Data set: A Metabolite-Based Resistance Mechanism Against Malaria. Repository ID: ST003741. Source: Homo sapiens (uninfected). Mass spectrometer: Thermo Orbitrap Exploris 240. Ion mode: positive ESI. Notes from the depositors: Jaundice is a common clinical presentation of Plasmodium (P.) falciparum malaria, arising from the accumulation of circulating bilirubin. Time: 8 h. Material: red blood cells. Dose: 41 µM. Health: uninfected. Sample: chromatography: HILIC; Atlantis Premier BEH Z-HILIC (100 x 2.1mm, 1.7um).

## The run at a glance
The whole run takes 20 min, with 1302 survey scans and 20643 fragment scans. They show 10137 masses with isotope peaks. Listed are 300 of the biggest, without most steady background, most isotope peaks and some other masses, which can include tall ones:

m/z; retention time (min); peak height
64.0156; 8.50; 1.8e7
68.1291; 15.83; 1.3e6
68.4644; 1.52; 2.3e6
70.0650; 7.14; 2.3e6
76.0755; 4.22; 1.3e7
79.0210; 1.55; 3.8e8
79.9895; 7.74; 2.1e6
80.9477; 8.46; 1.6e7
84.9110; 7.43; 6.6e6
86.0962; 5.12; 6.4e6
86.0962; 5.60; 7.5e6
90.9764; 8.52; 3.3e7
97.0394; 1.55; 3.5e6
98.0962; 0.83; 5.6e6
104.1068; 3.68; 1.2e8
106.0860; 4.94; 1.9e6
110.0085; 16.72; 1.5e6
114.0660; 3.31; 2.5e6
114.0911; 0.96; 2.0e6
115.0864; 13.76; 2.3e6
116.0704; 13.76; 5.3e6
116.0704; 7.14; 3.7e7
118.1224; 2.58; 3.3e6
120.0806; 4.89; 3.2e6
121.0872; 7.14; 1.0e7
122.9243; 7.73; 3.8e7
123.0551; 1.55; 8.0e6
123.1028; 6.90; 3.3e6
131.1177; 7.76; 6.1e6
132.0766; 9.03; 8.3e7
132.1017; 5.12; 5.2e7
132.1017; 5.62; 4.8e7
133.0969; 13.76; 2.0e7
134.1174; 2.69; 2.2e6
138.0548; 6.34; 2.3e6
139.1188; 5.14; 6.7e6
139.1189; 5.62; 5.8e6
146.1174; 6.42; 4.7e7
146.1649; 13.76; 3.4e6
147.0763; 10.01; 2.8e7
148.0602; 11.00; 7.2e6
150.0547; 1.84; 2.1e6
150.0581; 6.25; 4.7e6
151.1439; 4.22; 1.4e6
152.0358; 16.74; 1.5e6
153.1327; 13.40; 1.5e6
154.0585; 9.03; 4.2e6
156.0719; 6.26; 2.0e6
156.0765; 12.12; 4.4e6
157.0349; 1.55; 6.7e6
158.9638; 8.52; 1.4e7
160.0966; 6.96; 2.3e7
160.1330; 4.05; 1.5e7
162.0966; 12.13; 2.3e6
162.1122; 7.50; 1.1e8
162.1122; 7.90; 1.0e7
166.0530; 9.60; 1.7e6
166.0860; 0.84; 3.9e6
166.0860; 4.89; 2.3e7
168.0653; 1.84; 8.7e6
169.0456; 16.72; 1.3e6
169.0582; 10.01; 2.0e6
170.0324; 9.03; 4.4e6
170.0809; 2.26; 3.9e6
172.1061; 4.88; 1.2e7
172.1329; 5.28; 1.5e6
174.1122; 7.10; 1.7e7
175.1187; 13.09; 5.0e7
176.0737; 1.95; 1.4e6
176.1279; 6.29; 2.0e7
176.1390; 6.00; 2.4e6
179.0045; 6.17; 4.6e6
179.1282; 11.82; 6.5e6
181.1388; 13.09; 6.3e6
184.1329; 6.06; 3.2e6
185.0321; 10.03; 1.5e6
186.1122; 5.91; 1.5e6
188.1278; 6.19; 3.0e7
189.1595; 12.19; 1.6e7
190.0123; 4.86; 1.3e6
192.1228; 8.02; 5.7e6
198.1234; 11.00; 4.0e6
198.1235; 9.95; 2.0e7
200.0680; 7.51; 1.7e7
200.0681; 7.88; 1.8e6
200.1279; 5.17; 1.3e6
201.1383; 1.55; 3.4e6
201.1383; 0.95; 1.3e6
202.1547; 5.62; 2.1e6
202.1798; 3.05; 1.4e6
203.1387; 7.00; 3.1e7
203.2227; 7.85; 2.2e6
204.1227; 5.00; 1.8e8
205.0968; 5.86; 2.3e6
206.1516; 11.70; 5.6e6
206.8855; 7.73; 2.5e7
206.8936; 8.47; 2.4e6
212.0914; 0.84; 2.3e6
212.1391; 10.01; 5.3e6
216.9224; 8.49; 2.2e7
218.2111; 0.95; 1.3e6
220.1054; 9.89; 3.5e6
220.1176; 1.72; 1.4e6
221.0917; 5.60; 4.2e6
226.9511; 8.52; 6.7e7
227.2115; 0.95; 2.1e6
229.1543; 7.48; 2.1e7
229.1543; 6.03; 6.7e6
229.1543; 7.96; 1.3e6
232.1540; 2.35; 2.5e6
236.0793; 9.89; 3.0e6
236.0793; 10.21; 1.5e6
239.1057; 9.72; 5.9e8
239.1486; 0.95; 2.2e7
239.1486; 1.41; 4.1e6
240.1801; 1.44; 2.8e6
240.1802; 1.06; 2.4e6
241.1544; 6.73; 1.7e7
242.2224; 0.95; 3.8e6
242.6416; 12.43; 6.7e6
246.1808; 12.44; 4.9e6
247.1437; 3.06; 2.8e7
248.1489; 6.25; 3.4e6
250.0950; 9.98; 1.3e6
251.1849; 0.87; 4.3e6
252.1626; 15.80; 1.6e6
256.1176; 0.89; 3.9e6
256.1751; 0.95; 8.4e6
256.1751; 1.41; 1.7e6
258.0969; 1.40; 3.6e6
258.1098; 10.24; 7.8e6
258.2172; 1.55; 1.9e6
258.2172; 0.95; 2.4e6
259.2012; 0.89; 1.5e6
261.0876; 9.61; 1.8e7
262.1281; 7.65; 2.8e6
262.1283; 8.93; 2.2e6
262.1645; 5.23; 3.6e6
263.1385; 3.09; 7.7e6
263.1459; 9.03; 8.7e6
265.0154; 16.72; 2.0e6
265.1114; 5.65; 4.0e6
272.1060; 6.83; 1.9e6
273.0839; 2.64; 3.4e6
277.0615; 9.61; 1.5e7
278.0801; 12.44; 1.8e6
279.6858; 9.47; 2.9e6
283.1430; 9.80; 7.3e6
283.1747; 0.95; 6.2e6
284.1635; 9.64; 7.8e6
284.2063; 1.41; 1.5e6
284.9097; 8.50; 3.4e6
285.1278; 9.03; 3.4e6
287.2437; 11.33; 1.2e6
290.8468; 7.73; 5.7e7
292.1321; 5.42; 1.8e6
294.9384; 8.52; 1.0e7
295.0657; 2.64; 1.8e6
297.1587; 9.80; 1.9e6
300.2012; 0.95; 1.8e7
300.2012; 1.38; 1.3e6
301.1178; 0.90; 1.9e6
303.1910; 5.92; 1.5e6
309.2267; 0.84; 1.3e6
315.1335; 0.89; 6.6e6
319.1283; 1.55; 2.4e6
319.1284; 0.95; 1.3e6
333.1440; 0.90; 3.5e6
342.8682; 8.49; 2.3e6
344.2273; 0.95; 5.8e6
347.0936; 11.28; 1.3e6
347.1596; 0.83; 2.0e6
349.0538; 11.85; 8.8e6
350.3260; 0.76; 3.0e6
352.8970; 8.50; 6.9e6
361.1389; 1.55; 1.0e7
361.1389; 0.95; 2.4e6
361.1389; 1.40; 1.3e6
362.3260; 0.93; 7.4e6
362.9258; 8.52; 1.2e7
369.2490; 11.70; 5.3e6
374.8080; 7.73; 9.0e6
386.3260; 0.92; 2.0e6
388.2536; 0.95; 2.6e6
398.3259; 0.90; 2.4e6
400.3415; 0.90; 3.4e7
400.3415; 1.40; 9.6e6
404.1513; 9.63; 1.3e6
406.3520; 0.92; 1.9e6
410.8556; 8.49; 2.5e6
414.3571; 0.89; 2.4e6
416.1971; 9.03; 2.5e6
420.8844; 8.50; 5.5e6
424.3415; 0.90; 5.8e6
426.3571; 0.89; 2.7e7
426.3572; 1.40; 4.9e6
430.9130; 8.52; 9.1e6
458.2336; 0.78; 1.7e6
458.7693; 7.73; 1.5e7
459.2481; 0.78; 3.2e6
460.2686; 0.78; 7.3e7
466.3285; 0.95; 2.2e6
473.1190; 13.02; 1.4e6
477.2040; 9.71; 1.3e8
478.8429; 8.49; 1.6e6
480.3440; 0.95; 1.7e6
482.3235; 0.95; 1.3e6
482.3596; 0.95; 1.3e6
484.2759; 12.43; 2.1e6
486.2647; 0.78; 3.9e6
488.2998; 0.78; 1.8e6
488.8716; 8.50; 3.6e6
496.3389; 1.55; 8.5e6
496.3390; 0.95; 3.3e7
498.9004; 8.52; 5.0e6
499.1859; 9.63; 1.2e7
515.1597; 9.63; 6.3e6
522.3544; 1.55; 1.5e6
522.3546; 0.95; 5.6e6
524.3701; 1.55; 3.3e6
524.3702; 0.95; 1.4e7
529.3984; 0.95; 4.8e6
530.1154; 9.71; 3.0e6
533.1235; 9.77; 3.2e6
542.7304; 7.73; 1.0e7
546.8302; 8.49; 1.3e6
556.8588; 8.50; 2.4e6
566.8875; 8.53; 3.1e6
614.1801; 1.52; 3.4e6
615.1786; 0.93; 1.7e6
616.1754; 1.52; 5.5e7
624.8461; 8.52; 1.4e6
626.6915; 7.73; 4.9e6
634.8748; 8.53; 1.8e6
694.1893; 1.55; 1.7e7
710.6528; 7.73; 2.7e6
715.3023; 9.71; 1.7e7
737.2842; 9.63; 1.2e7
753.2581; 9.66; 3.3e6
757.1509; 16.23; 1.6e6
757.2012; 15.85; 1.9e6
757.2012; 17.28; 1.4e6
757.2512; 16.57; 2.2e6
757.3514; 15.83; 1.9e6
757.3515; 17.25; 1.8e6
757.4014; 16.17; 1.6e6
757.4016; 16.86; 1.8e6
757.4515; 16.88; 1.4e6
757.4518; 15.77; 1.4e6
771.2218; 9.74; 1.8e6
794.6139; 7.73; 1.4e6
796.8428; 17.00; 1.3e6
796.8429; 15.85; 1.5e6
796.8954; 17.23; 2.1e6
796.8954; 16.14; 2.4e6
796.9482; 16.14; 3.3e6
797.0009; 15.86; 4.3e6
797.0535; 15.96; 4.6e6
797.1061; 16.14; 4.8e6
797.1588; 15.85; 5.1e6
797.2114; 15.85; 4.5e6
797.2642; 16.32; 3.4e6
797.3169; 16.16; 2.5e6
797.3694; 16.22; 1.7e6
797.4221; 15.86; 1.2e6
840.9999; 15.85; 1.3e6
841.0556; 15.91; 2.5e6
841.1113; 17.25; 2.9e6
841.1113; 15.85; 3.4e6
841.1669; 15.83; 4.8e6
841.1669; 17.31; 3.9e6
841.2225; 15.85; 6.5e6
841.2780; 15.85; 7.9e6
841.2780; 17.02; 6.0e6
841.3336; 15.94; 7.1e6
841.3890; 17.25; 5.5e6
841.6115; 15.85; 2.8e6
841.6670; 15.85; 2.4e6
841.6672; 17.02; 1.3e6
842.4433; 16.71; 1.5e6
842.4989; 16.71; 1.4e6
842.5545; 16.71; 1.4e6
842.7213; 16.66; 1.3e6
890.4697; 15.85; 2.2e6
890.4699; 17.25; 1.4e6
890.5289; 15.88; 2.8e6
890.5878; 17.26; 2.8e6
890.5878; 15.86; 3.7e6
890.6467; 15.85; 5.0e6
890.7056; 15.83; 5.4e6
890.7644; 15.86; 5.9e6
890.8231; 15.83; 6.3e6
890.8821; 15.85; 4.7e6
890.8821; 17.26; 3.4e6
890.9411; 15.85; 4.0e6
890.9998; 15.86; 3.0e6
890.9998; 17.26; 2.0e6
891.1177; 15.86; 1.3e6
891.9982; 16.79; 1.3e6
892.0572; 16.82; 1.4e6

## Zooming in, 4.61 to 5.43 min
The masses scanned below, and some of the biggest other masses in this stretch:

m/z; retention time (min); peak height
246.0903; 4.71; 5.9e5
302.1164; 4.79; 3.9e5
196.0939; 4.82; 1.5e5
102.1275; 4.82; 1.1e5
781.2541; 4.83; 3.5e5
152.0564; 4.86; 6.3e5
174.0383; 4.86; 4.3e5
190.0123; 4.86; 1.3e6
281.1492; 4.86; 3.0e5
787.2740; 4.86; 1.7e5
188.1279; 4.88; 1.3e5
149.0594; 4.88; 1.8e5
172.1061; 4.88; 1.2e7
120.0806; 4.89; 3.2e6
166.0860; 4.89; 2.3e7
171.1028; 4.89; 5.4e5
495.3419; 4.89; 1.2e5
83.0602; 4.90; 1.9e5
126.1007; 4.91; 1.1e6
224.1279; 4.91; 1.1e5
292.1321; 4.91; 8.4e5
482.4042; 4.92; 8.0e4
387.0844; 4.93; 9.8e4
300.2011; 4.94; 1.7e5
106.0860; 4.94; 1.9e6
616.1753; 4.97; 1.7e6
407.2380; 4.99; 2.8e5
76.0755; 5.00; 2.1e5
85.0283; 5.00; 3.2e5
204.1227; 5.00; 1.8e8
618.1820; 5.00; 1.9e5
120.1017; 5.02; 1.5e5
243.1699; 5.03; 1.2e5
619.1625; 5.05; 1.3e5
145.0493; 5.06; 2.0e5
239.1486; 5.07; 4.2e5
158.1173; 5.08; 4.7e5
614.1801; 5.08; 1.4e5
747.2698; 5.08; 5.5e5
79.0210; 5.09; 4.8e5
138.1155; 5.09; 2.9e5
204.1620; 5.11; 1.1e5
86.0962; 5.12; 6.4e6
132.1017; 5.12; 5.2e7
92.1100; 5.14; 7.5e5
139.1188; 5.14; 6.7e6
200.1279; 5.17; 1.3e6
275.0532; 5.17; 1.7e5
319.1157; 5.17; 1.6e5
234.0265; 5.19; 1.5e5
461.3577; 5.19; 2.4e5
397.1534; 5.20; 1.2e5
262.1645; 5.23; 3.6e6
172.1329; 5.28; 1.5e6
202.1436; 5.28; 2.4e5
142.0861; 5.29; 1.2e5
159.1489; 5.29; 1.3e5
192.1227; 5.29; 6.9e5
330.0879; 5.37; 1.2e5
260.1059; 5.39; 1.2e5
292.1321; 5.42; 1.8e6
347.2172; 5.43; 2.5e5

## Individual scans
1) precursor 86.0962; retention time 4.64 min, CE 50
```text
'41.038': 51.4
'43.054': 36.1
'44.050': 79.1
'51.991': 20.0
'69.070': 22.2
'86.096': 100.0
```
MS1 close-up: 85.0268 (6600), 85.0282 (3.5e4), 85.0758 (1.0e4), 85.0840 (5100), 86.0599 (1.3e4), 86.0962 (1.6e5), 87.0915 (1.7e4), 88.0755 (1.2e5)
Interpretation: Assigned product ions: 69.070 C5H9+, 44.050 C2H6N+, 43.054 C3H7+, 41.038 C3H5+. Composition C5H12N+; not identified further. May be an in-source fragment.

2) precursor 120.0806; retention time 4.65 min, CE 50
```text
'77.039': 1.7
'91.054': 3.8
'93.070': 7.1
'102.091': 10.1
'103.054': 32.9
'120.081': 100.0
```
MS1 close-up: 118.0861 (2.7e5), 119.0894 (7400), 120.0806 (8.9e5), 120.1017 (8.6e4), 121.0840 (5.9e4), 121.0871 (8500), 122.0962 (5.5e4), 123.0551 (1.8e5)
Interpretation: Composition C8H10N+; not identified further. May be an in-source fragment.

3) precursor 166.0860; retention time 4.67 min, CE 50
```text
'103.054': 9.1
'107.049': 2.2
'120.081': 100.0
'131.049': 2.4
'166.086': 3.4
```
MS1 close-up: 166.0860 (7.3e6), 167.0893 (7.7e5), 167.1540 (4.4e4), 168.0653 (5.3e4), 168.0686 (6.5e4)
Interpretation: Fragment formulas: 131.049 C9H7O+, 120.081 C8H10N+, 103.054 C8H7+. Level 2: Phenylalanine | C9H11NO2 | [M+H]+ | NC(Cc1ccccc1)C(=O)O

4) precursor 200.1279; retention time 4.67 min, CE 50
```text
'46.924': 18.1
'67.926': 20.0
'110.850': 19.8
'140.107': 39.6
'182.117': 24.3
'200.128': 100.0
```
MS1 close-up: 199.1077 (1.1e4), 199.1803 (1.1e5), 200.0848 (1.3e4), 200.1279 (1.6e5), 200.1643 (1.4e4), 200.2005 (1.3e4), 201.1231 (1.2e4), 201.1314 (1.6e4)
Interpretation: Peaks explained: 182.117 C10H16NO2+, 140.107 C8H14NO+. Composition C10H18NO3+; not identified further.
Ranked candidates for C10H17NO3 [M+H]+: 3-acetyl-4-hydroxy-5-(2-methylpropyl)pyrrolidin-2-one, CC(=O)C1C(=O)NC(CC(C)C)C1O, p=6%; CC(=O)OC1CN2CCCC2C1CO (in silico), p=4%; not listed, p=90%

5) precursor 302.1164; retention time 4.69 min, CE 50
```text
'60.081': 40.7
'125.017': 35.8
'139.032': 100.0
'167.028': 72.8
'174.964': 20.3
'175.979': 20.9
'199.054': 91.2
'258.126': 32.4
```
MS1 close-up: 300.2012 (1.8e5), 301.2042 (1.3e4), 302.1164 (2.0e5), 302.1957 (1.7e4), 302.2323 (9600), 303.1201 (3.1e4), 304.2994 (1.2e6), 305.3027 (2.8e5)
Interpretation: Assigned product ions: 199.054 C8H11N2O2S+, 167.028 C7H7N2OS+, 139.032 C6H7N2S+, 60.081 C3H10N+. Likely formula C12H19N3O4S ([M+H]+, ion C12H20N3O4S+).
Ranked candidates for C12H19N3O4S [M+H]+: COC(=O)CSc1ncc(CC(C(=O)[O-])[N+](C)(C)C)[nH]1 (in silico), p=20%; not listed, p=80%

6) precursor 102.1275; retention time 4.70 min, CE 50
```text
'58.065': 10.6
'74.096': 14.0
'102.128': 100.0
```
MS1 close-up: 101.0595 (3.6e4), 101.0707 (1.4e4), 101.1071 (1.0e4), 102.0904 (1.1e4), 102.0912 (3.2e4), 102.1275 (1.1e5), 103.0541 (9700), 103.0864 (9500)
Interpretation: Peaks explained: 74.096 C4H12N+, 58.065 C3H8N+. Likely formula C6H15N ([M+H]+, ion C6H16N+).
Ranked candidates for C6H15N [M+H]+: Triethylamine, CCN(CC)CC, p=45%; not listed, p=55%

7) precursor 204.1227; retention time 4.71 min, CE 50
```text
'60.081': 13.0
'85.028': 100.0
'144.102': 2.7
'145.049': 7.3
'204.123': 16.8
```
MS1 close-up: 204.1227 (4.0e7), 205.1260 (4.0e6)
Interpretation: Peaks explained: 145.049 C6H9O4+, 85.028 C4H5O2+, 60.081 C3H10N+. Composition C9H18NO4+; not identified further.

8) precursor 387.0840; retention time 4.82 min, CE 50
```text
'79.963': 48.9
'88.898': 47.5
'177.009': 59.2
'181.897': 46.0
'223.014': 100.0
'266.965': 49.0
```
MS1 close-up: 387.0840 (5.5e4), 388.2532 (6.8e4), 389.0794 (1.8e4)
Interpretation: Likely inorganic or metal-containing ion.

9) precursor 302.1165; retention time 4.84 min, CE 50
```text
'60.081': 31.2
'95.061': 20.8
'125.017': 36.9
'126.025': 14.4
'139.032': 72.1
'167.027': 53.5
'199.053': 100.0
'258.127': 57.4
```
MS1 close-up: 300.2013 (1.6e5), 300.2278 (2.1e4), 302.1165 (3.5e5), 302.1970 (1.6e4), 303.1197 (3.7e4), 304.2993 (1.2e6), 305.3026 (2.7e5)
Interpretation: Peaks explained: 258.127 C11H20N3O2S+, 199.053 C8H11N2O2S+, 139.032 C6H7N2S+. Likely formula C12H19N3O4S ([M+H]+, ion C12H20N3O4S+).
Ranked candidates for C12H19N3O4S [M+H]+: COC(=O)CSc1ncc(CC(C(=O)[O-])[N+](C)(C)C)[nH]1 (in silico), p=20%; not listed, p=80%

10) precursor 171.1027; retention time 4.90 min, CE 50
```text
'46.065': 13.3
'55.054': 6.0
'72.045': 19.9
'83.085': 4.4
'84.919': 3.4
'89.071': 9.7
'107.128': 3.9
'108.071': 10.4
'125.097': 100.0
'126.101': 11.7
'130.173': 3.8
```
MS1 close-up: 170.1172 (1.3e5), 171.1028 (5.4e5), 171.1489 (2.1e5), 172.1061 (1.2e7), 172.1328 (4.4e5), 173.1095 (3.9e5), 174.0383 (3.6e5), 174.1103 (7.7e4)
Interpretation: Losses from the precursor: CH2O2 to 125.097. Fragments with one fitting formula: 55.054 C4H7+. No confident formula. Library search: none.

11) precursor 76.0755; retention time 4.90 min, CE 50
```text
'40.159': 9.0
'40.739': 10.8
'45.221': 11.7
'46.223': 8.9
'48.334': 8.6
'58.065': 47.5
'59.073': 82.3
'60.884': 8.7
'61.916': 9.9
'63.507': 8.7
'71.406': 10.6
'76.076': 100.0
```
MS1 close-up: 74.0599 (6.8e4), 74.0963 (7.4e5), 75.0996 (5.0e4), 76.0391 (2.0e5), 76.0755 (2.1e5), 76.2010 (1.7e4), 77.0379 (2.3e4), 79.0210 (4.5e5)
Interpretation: Losses from the precursor: H2O to 58.065. Likely formula C3H9NO ([M+H]+, ion C3H10NO+). The spectrum may be mixed.
Ranked candidates: Trimethylamine N-oxide, C[N+](C)(C)[O-] as [M+H]+, p=37%; Hydroxytrimethylaminium, C[N+](C)(C)O as [M]+, p=6%; N-methylethanamine oxide, CC[NH+](C)[O-] as [M+H]+, p=4%; not listed, p=53%

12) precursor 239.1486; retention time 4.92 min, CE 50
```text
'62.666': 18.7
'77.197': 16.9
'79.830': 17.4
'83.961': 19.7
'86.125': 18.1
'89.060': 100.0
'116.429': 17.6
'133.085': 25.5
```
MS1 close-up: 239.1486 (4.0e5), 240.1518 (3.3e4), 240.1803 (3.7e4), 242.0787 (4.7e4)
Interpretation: Fragments: 133.085 C6H13O3+, 89.060 C4H9O2+. Likely formula C10H22O6 ([M+H]+, ion C10H23O6+).
Ranked candidates for C10H22O6 [M+H]+: pentaethylene glycol, OCCOCCOCCOCCOCCO, p=46%; COCC(O)COCCOCCOCCO, p=3%; not listed, p=51%

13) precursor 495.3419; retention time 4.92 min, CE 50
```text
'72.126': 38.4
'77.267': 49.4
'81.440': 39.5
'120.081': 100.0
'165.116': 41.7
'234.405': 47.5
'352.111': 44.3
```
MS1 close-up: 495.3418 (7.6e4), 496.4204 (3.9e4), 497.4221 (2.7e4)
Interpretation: Best ion formula, uncertain: C27H47N2O6+. A better scan would help confirm this. Much of the strong signal is not assigned to this ion.

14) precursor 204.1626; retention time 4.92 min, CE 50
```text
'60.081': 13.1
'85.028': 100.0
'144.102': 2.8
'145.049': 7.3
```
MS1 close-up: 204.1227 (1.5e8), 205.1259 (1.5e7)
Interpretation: No confident formula. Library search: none. The spectrum may be mixed.

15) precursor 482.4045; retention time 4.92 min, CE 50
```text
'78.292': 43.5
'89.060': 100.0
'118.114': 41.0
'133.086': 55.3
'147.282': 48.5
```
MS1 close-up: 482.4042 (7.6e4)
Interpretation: Likely formula C25H52O7 ([M+NH4]+, ion C25H56NO7+). A better scan would help confirm this.
Ranked candidates for C25H52O7 [M+NH4]+: CCCCCCCCCCCCCOCCOCCOCCOCCOCCOCCO, p=23%; CC(C)CCCCCCCCCCOCCOCCOCCOCCOCCOCCO, p=4%; not listed, p=73%

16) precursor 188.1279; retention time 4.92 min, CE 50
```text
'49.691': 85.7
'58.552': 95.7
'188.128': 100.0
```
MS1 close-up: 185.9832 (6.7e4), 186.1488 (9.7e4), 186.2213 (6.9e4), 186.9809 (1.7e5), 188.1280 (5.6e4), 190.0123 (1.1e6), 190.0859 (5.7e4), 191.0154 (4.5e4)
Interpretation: Best ion formula, uncertain: C9H18NO3+. A better scan would help confirm this. Much of the strong signal is not assigned to this ion.

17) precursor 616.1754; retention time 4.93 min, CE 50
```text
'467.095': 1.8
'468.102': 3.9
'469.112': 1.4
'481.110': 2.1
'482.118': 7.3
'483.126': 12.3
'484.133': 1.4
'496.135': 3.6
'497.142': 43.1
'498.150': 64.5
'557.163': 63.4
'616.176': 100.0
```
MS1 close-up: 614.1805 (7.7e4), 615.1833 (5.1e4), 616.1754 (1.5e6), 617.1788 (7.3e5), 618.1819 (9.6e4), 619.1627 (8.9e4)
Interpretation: Candidate ion formulas, none certain: C24H36NNaO14P+ 0.35. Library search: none.

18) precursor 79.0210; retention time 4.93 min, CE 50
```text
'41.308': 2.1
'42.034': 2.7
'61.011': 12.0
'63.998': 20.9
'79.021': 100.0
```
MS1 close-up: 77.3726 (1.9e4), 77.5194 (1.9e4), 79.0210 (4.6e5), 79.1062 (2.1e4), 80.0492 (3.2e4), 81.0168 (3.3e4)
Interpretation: Losses from the precursor: H2O to 61.011. Likely Dimethyl sulfoxide, C[S+](C)[O-] (C2H6OS, [M+H]+).
Ranked candidates for C2H6OS [M+H]+: Dimethyl sulfoxide, C[S+](C)[O-], p=89%; not listed, p=11%

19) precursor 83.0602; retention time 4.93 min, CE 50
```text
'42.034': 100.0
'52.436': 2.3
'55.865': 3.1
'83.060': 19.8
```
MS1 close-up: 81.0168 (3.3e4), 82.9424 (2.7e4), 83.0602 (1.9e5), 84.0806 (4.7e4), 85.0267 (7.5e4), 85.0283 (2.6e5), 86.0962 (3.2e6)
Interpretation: Composition C4H7N2+; not identified further. A better scan would help confirm this.

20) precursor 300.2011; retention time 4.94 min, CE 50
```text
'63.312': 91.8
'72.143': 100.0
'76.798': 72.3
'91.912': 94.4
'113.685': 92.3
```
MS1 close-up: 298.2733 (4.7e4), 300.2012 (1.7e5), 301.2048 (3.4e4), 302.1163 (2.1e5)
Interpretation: Composition C12H30NO7+; not identified further. A better scan would help confirm this. Much of the strong signal is not assigned to this ion.

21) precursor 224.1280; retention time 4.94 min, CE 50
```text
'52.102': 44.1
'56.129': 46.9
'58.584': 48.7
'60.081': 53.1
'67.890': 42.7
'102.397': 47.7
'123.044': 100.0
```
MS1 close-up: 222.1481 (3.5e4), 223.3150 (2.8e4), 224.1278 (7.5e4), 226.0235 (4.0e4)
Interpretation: Fragments: 123.044 C7H7O2+, 60.081 C3H10N+. Composition C12H18NO3+; not identified further. Much of the strong signal is not assigned to this ion.

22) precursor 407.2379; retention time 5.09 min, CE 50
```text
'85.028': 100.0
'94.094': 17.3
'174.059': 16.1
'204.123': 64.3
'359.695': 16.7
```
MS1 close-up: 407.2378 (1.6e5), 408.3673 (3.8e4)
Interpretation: Composition C18H35N2O8+; not identified further. This ion alone may not settle the call.

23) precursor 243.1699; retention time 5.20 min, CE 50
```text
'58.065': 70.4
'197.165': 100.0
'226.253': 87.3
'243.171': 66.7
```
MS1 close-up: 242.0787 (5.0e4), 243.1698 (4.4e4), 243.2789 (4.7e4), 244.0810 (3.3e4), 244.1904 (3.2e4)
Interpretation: Fragments: 197.165 C11H21N2O+, 58.065 C3H8N+. Composition C12H23N2O3+; not identified further.

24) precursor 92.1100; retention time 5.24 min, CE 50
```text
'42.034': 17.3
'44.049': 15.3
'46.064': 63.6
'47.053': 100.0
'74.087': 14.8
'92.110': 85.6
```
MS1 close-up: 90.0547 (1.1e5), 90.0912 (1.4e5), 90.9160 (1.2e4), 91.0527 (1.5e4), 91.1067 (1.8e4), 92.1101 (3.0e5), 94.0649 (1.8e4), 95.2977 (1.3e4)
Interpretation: Losses from the precursor: C2H7N to 47.053. No confident formula. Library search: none.

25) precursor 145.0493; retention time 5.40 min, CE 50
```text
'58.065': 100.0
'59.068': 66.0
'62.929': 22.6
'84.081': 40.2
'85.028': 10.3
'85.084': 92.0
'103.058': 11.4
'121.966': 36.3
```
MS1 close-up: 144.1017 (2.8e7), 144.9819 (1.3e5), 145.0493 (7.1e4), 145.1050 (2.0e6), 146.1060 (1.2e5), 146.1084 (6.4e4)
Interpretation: Fragments with one fitting formula: 85.028 C4H5O2+. No confident formula. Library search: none. The spectrum may be mixed.

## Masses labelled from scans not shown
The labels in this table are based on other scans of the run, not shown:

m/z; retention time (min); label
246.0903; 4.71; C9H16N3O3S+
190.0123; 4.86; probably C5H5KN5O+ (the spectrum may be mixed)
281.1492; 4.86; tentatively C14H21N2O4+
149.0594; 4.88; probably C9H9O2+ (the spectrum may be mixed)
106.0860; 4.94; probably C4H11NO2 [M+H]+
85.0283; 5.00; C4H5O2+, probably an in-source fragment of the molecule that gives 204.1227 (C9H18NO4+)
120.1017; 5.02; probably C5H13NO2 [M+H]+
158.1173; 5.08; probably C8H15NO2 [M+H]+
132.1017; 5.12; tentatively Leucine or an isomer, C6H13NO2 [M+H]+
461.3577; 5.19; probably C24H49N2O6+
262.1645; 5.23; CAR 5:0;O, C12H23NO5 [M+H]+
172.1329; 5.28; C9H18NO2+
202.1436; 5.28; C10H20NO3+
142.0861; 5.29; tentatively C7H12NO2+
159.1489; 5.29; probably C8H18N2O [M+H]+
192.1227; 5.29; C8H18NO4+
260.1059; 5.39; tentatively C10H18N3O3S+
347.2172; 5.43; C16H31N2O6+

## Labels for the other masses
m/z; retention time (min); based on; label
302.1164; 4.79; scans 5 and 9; probably C12H19N3O4S [M+H]+
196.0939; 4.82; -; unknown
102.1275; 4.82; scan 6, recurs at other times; probably C6H15N [M+H]+ (perhaps background, or a peak's tail)
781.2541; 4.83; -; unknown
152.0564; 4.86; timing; probably [M+H]+ of the molecule that gives 190.0123 (C5H5N5O)
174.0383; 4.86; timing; probably [M+Na]+ of the molecule that gives 190.0123 (C5H5N5O)
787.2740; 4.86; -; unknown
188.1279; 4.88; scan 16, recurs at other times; tentatively C9H18NO3+ (the spectrum may be mixed) (perhaps background, or a peak's tail)
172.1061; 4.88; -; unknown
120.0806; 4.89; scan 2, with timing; C8H10N+, probably an in-source fragment of the molecule that gives 166.0860 (putatively Phenylalanine)
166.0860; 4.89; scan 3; putatively Phenylalanine, C9H11NO2 [M+H]+
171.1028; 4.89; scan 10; unknown
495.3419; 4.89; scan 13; tentatively C27H47N2O6+ (the spectrum may be mixed)
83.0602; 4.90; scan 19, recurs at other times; probably C4H7N2+ (perhaps background, or a peak's tail)
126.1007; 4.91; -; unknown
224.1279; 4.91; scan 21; probably C12H18NO3+ (the spectrum may be mixed)
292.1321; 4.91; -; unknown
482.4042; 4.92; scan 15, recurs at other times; probably C25H52O7 [M+NH4]+ (perhaps background, or a peak's tail)
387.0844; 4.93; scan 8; probably an inorganic or metal-containing ion
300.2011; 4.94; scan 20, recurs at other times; probably C12H30NO7+ (the spectrum may be mixed) (perhaps background, or a peak's tail)
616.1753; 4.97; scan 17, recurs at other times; unknown (perhaps background, or a peak's tail)
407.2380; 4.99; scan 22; probably C18H35N2O8+
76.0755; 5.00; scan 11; probably C3H9NO [M+H]+ (the spectrum may be mixed)
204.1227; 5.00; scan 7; C9H18NO4+
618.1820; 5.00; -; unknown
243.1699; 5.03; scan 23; C12H23N2O3+
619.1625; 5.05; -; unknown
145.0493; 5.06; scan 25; unknown
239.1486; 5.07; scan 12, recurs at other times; probably C10H22O6 [M+H]+ (perhaps background, or a peak's tail)
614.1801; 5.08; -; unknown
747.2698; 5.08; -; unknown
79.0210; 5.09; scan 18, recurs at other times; likely Dimethyl sulfoxide, C2H6OS [M+H]+, usually a lab contaminant (perhaps background, or a peak's tail)
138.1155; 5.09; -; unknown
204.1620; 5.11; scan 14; unknown
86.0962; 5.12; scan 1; C5H12N+
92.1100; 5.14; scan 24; unknown
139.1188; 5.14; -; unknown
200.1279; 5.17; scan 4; C10H18NO3+
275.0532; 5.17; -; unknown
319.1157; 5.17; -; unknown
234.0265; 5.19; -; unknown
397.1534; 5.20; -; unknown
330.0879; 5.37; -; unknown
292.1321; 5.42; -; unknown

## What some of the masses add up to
- At 4.86 min, 3 masses probably come from one molecule, C5H5N5O: 190.0123 [M+K]+, 152.0564 [M+H]+ and 174.0383 [M+Na]+.
- At 4.89 min, 2 masses probably come from one molecule, putatively Phenylalanine (C9H11NO2): 166.0860 [M+H]+ and 120.0806 fragment.